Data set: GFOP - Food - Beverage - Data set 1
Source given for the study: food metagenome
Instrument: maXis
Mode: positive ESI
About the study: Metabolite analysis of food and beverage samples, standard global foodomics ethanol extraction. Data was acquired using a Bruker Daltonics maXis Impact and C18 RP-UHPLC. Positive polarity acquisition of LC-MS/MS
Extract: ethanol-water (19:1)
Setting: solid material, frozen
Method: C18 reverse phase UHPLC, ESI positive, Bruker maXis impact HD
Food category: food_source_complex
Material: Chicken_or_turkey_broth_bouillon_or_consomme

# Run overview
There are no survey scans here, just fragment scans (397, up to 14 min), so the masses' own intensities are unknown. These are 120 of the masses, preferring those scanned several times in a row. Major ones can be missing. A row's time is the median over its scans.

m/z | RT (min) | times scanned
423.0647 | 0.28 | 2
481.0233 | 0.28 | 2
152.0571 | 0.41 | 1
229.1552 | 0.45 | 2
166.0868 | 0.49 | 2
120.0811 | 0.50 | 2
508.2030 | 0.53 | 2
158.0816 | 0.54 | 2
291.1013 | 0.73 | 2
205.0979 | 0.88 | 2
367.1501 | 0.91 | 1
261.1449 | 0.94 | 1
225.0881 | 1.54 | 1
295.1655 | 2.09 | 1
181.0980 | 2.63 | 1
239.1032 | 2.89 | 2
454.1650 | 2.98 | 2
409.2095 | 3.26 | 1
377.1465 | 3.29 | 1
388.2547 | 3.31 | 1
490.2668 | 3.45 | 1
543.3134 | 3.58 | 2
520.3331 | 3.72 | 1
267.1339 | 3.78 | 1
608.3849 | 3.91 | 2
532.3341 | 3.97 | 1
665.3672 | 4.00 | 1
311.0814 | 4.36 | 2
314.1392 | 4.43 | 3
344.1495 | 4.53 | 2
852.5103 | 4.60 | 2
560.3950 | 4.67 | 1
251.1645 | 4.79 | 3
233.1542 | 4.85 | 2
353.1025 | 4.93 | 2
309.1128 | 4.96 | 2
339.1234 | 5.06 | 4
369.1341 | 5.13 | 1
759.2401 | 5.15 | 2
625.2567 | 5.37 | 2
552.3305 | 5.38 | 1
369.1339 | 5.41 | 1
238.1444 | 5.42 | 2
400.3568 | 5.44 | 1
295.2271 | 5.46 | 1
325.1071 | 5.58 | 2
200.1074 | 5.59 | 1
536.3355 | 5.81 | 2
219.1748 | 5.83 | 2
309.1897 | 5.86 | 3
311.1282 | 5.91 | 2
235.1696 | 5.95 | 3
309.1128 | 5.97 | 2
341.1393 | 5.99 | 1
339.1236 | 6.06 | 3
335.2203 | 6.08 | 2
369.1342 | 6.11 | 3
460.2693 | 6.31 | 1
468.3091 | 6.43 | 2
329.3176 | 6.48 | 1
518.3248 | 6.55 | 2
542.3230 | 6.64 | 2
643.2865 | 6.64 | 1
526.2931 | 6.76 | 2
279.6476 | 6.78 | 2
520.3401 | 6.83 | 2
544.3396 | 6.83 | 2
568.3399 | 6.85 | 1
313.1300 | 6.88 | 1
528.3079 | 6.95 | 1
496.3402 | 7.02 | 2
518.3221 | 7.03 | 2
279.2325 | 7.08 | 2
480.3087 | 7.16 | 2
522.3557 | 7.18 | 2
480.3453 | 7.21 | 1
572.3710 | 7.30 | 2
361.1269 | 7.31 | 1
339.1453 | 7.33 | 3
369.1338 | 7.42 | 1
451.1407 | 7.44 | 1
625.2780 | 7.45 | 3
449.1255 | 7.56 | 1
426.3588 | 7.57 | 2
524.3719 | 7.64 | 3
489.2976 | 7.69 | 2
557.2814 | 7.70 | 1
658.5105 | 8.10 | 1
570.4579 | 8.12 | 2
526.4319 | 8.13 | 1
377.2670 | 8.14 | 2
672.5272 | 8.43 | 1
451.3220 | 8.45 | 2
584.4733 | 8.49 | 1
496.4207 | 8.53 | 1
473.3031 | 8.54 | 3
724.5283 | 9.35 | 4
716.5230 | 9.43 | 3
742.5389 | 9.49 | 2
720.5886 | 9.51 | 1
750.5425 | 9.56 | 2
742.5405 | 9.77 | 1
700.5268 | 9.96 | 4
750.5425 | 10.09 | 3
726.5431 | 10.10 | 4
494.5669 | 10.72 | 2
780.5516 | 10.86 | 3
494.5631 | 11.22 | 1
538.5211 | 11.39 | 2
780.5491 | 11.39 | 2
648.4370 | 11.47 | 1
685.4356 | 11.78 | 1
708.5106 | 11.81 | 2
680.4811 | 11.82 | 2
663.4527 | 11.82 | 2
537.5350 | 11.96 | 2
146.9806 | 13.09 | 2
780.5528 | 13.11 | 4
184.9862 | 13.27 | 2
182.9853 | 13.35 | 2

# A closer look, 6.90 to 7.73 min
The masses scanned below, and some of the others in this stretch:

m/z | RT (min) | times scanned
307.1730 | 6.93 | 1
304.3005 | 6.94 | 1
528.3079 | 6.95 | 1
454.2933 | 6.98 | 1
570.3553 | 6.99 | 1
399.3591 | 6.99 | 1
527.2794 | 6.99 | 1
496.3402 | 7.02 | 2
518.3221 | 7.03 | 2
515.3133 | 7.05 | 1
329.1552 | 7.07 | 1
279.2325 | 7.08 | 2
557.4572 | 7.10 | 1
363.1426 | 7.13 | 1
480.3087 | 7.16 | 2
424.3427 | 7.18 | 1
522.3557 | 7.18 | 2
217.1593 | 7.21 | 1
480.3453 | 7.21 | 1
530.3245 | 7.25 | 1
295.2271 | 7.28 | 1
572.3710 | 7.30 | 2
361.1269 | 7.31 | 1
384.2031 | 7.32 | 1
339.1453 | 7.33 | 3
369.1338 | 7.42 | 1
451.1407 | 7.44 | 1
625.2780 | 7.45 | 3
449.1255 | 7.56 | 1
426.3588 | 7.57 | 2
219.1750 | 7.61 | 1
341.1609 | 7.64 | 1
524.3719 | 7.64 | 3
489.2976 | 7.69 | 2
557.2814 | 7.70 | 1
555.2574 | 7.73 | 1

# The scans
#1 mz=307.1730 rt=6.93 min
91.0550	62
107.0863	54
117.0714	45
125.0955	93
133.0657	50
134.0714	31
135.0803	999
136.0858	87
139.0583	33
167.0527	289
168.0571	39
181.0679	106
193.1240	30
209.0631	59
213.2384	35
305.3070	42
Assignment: Ion formula probably C18H27O2S+.
Peak assignments: 91.0550 = C7H7+; 107.0863 = C8H11+; 125.0955 = C8H13O+; 133.0657 = C9H9O+; 135.0803 = C9H11O+; 167.0527 = C9H11OS+; 181.0679 = C10H13OS+; 209.0631 = C11H13O2S+

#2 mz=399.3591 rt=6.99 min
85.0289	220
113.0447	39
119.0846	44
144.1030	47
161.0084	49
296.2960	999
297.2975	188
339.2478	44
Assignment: Likely pendecamaine, CCCCCCCCCCCCCCCC(=O)NCCC[N+](C)(C)CC(=O)[O-] or a close isomer (C23H46N2O3, [M+H]+). Class: Carboxylic acids and derivatives.
Peak assignments: 85.0289 = C4H5O2+; 144.1030 = C7H14NO2+; 296.2960 = C19H38NO+

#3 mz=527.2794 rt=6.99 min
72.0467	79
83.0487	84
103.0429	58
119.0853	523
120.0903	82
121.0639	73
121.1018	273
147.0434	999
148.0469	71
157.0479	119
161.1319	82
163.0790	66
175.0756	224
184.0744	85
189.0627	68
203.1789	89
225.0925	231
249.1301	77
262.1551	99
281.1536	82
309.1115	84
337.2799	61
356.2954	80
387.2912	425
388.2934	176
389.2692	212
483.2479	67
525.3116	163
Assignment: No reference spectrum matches. Candidate ion formulas, none certain: C26H43N2O7S+, score 0.19. Small ions: 161.1319 C12H17+, 121.1018 C9H13+, 119.0853 C9H11+.

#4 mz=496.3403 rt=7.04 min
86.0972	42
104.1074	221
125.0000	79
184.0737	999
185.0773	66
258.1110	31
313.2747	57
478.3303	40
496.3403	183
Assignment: Lipid: LPC 16:0 (C24H50NO7P, [M+H]+).
Peak assignments: 86.0972 = C5H12N+; 104.1074 = C5H14NO+; 125.0000 = C2H6O4P+; 184.0737 = C5H15NO4P+; 313.2747 = C19H37O3+; 478.3303 = C24H49NO6P+; 496.3403 = precursor

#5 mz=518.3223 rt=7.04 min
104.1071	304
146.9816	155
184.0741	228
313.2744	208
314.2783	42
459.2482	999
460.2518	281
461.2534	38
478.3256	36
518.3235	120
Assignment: Elutes with scan 4, and the two masses fit one molecule, C24H50NO7P, as [M+H]+ there and [M+Na]+ here. [M+Na]+ of C24H50NO7P. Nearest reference: LPC 16:0; the fit is partial. The spectrum gives chain length, not branching or attachment site. Class: lysophosphatidylcholine.
Peak assignments: 104.1071 = C5H14NO+; 146.9816 = C2H5NaO4P+; 313.2744 = C19H37O3+; 459.2482 = C21H41NaO7P+; 518.3235 = precursor

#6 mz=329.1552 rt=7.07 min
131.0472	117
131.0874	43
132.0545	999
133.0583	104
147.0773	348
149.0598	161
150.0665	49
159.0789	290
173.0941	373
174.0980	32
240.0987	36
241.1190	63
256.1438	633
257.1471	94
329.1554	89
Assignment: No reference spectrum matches. Candidate ion formulas, none certain: C18H26NaO2S+, score 0.08.

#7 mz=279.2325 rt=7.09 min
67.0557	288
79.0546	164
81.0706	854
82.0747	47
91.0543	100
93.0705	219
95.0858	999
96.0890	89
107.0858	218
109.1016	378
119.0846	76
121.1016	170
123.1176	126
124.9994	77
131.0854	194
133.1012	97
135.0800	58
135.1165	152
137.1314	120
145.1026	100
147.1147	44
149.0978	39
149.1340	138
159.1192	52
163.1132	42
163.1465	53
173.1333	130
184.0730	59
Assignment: Ion formula C18H31O2+; adduct and structure open. Class: Fatty Acyls.
Peak assignments: 79.0546 = C6H7+; 81.0706 = C6H9+; 91.0543 = C7H7+; 93.0705 = C7H9+; 95.0858 = C7H11+; 107.0858 = C8H11+; 109.1016 = C8H13+; 121.1016 = C9H13+; 123.1176 = C9H15+; 131.0854 = C10H11+; 133.1012 = C10H13+; 135.0800 = C9H11O+; 135.1165 = C10H15+

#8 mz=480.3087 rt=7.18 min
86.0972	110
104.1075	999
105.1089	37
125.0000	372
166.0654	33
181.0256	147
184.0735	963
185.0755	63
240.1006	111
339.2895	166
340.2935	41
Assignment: Ion formula C23H47NO7P+; adduct and structure open. Class: Glycerophospholipids.
Peak assignments: 86.0972 = C5H12N+; 104.1075 = C5H14NO+; 125.0000 = C2H6O4P+; 181.0256 = C5H10O5P+; 184.0735 = C5H15NO4P+; 240.1006 = C8H19NO5P+; 339.2895 = C21H39O3+

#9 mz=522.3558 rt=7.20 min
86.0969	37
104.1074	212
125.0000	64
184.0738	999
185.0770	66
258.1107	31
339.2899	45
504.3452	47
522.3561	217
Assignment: lysophosphatidylcholine; LPC 18:1; C26H52NO7P; [M+H]+. Double-bond position and branching are not determined.
Peak assignments: 104.1074 = C5H14NO+; 125.0000 = C2H6O4P+; 184.0738 = C5H15NO4P+; 339.2899 = C21H39O3+; 504.3452 = C26H51NO6P+; 522.3561 = precursor

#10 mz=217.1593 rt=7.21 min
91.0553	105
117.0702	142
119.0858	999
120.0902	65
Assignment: Ion formula C15H21O+; adduct and structure open. Class: Prenol lipids.
Peak assignments: 91.0553 = C7H7+; 117.0702 = C9H9+; 119.0858 = C9H11+

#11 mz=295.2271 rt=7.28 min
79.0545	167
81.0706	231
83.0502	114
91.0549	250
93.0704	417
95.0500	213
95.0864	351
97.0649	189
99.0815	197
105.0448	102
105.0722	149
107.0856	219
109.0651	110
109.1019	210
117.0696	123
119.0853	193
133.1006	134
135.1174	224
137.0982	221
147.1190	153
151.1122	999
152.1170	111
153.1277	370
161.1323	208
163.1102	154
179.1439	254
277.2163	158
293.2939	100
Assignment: Ion formula C18H31O3+; adduct and structure open.
Peak assignments: 79.0545 = C6H7+; 81.0706 = C6H9+; 83.0502 = C5H7O+; 91.0549 = C7H7+; 93.0704 = C7H9+; 95.0500 = C6H7O+; 95.0864 = C7H11+; 97.0649 = C6H9O+; 99.0815 = C6H11O+; 107.0856 = C8H11+; 109.0651 = C7H9O+; 109.1019 = C8H13+; 117.0696 = C9H9+; 119.0853 = C9H11+; 133.1006 = C10H13+; 135.1174 = C10H15+; 151.1122 = C10H15O+; 153.1277 = C10H17O+; 161.1323 = C12H17+; 179.1439 = C12H19O+; 277.2163 = C18H29O2+

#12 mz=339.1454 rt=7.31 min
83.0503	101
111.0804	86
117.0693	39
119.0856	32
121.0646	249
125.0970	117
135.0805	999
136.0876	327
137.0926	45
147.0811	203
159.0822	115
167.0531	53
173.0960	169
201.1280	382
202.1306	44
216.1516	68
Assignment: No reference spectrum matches. Candidate ion formulas, none certain: C18H19N4O3+, score 0.53. If right, neutral C18H18N4O3, [M+H]+. Under C18H19N4O3+: peaks explained: 201.1280 C14H17O+, 173.0960 C12H13O+, 147.0811 C10H11O+, 136.0876 C7H10N3+, 135.0805 C9H11O+, 125.0970 C8H13O+, 121.0646 C8H9O+, 111.0804 C7H11O+.

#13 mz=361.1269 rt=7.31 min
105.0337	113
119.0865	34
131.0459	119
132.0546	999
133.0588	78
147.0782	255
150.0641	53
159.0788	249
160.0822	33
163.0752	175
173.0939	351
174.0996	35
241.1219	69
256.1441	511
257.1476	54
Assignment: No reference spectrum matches. Candidate ion formulas, none certain: C17H22NaO7+, score 0.43.

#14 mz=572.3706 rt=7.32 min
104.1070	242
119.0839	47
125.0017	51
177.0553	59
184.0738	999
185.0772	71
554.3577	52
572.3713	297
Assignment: lysophosphatidylcholine; LPC 22:4; C30H54NO7P; [M+H]+. The chain is known only by its carbons and double bonds.
Peak assignments: 104.1070 = C5H14NO+; 177.0553 = C10H9O3+; 184.0738 = C5H15NO4P+; 572.3713 = precursor

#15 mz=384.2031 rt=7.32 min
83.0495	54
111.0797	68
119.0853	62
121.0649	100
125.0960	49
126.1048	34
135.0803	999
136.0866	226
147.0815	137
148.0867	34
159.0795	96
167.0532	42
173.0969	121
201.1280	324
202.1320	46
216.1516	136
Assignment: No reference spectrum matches. Formula: undetermined. Small ions: 119.0853 C9H11+, 83.0495 C5H7O+.

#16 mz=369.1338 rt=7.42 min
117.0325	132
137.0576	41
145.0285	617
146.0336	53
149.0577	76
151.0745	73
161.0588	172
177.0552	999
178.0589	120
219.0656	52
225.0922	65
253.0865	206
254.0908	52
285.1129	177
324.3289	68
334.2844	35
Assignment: [M+H]+ of curcumin (C21H20O6); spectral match. COc1cc(C=CC(=O)CC(=O)C=Cc2ccc(O)c(OC)c2)ccc1O The spectrum does not separate it from COc1cc(C=CC(=O)C=C(O)C=Cc2ccc(O)c(OC)c2)ccc1O. Belongs to Phenylpropanoids and polyketides > Diarylheptanoids.
Peak assignments: 145.0285 = C9H5O2+; 177.0552 = C10H9O3+; 219.0656 = C12H11O4+; 225.0922 = C15H13O2+; 253.0865 = C16H13O3+; 285.1129 = C17H17O4+

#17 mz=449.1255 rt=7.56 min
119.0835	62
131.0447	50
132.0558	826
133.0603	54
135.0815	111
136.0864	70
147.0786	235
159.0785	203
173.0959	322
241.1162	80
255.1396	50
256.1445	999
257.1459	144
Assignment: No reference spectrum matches. Formula: undetermined. Small ions: 136.0864 C7H10N3+, 135.0815 C9H11O+, 132.0558 C7H6N3+.

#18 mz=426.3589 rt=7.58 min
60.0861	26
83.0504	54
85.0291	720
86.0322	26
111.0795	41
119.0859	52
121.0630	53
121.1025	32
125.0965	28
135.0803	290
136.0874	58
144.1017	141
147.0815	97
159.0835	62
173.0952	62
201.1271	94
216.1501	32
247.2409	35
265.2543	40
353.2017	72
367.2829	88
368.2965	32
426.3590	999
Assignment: [M+H]+ of CAR 18:1, C25H47NO4 (rule-based lipid annotation). The chain is known only by its carbons and double bonds.
Peak assignments: 85.0291 = C4H5O2+; 119.0859 = C9H11+; 135.0803 = C9H11O+; 144.1017 = C7H14NO2+; 147.0815 = C10H11O+; 201.1271 = C14H17O+; 265.2543 = C18H33O+; 426.3590 = precursor

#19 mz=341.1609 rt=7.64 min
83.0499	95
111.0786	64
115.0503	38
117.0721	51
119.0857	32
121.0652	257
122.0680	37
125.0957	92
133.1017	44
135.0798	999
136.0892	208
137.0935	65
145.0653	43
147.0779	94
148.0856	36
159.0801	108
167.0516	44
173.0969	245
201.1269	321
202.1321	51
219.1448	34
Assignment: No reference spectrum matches. Candidate ion formulas, none certain: C18H21N4O3+, score 0.53. If right, neutral C18H20N4O3, [M+H]+. Under C18H21N4O3+: assigned product ions: 201.1269 C14H17O+, 173.0969 C12H13O+, 159.0801 C11H11O+, 145.0653 C10H9O+, 135.0798 C9H11O+, 133.1017 C10H13+, 125.0957 C8H13O+, 121.0652 C8H9O+, 83.0499 C5H7O+.

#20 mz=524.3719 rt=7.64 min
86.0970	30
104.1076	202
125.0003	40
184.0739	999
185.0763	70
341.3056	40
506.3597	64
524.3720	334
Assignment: Lipid: LPC 18:0 (C26H54NO7P, [M+H]+).
Peak assignments: 104.1076 = C5H14NO+; 184.0739 = C5H15NO4P+; 506.3597 = C26H53NO6P+; 524.3720 = precursor

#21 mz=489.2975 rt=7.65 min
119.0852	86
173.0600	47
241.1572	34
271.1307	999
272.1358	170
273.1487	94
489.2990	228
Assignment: C30H42NaO4+; most likely C30H42O4 as [M+Na]+. No structure assigned.
Peak assignments: 119.0852 = C9H11+; 173.0600 = C11H9O2+; 271.1307 = C15H20NaO3+; 273.1487 = C17H21O3+; 489.2990 = precursor

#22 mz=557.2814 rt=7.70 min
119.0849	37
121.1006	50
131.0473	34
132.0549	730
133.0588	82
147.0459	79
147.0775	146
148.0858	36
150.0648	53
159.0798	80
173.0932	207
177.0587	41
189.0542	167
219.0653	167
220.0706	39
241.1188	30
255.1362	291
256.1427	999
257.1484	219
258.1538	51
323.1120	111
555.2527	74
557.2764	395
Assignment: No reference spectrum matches. Formula: undetermined.

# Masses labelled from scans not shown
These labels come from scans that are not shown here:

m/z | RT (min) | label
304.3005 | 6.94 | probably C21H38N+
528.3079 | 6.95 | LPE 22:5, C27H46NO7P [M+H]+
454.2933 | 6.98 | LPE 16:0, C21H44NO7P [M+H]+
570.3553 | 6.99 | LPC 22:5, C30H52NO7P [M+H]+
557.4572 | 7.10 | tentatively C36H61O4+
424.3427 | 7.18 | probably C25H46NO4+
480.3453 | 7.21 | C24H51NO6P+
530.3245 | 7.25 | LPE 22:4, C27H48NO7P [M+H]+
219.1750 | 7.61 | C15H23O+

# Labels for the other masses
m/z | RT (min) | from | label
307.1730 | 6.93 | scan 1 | tentatively C18H27O2S+
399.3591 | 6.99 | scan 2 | likely pendecamaine or an isomer, C23H46N2O3 [M+H]+, usually a lab contaminant
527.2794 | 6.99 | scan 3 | unknown
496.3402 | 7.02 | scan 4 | LPC 16:0, C24H50NO7P [M+H]+
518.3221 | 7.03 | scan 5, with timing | probably [M+Na]+ of the molecule that gives 496.3402 (LPC 16:0)
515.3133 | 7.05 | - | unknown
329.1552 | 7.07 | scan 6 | unknown
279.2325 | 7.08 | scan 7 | C18H31O2+
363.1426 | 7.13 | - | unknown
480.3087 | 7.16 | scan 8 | C23H47NO7P+
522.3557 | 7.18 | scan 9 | LPC 18:1, C26H52NO7P [M+H]+
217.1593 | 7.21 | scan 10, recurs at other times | C15H21O+ (perhaps background, or a peak's tail)
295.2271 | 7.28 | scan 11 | C18H31O3+
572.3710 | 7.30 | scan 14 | LPC 22:4, C30H54NO7P [M+H]+
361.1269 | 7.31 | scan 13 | unknown
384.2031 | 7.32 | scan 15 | unknown
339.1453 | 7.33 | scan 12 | unknown
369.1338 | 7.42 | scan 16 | putatively curcumin or an isomer, C21H20O6 [M+H]+
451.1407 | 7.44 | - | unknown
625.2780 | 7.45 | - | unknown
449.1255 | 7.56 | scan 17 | unknown
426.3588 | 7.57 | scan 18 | CAR 18:1, C25H47NO4 [M+H]+
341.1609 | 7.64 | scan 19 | unknown
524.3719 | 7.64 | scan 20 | LPC 18:0, C26H54NO7P [M+H]+
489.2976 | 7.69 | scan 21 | probably C30H42O4 [M+Na]+
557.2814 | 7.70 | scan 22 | unknown
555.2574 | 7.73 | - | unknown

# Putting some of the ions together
- At 7.02 min, 2 masses probably come from one molecule, LPC 16:0 (C24H50NO7P): 496.3402 [M+H]+ and 518.3221 [M+Na]+.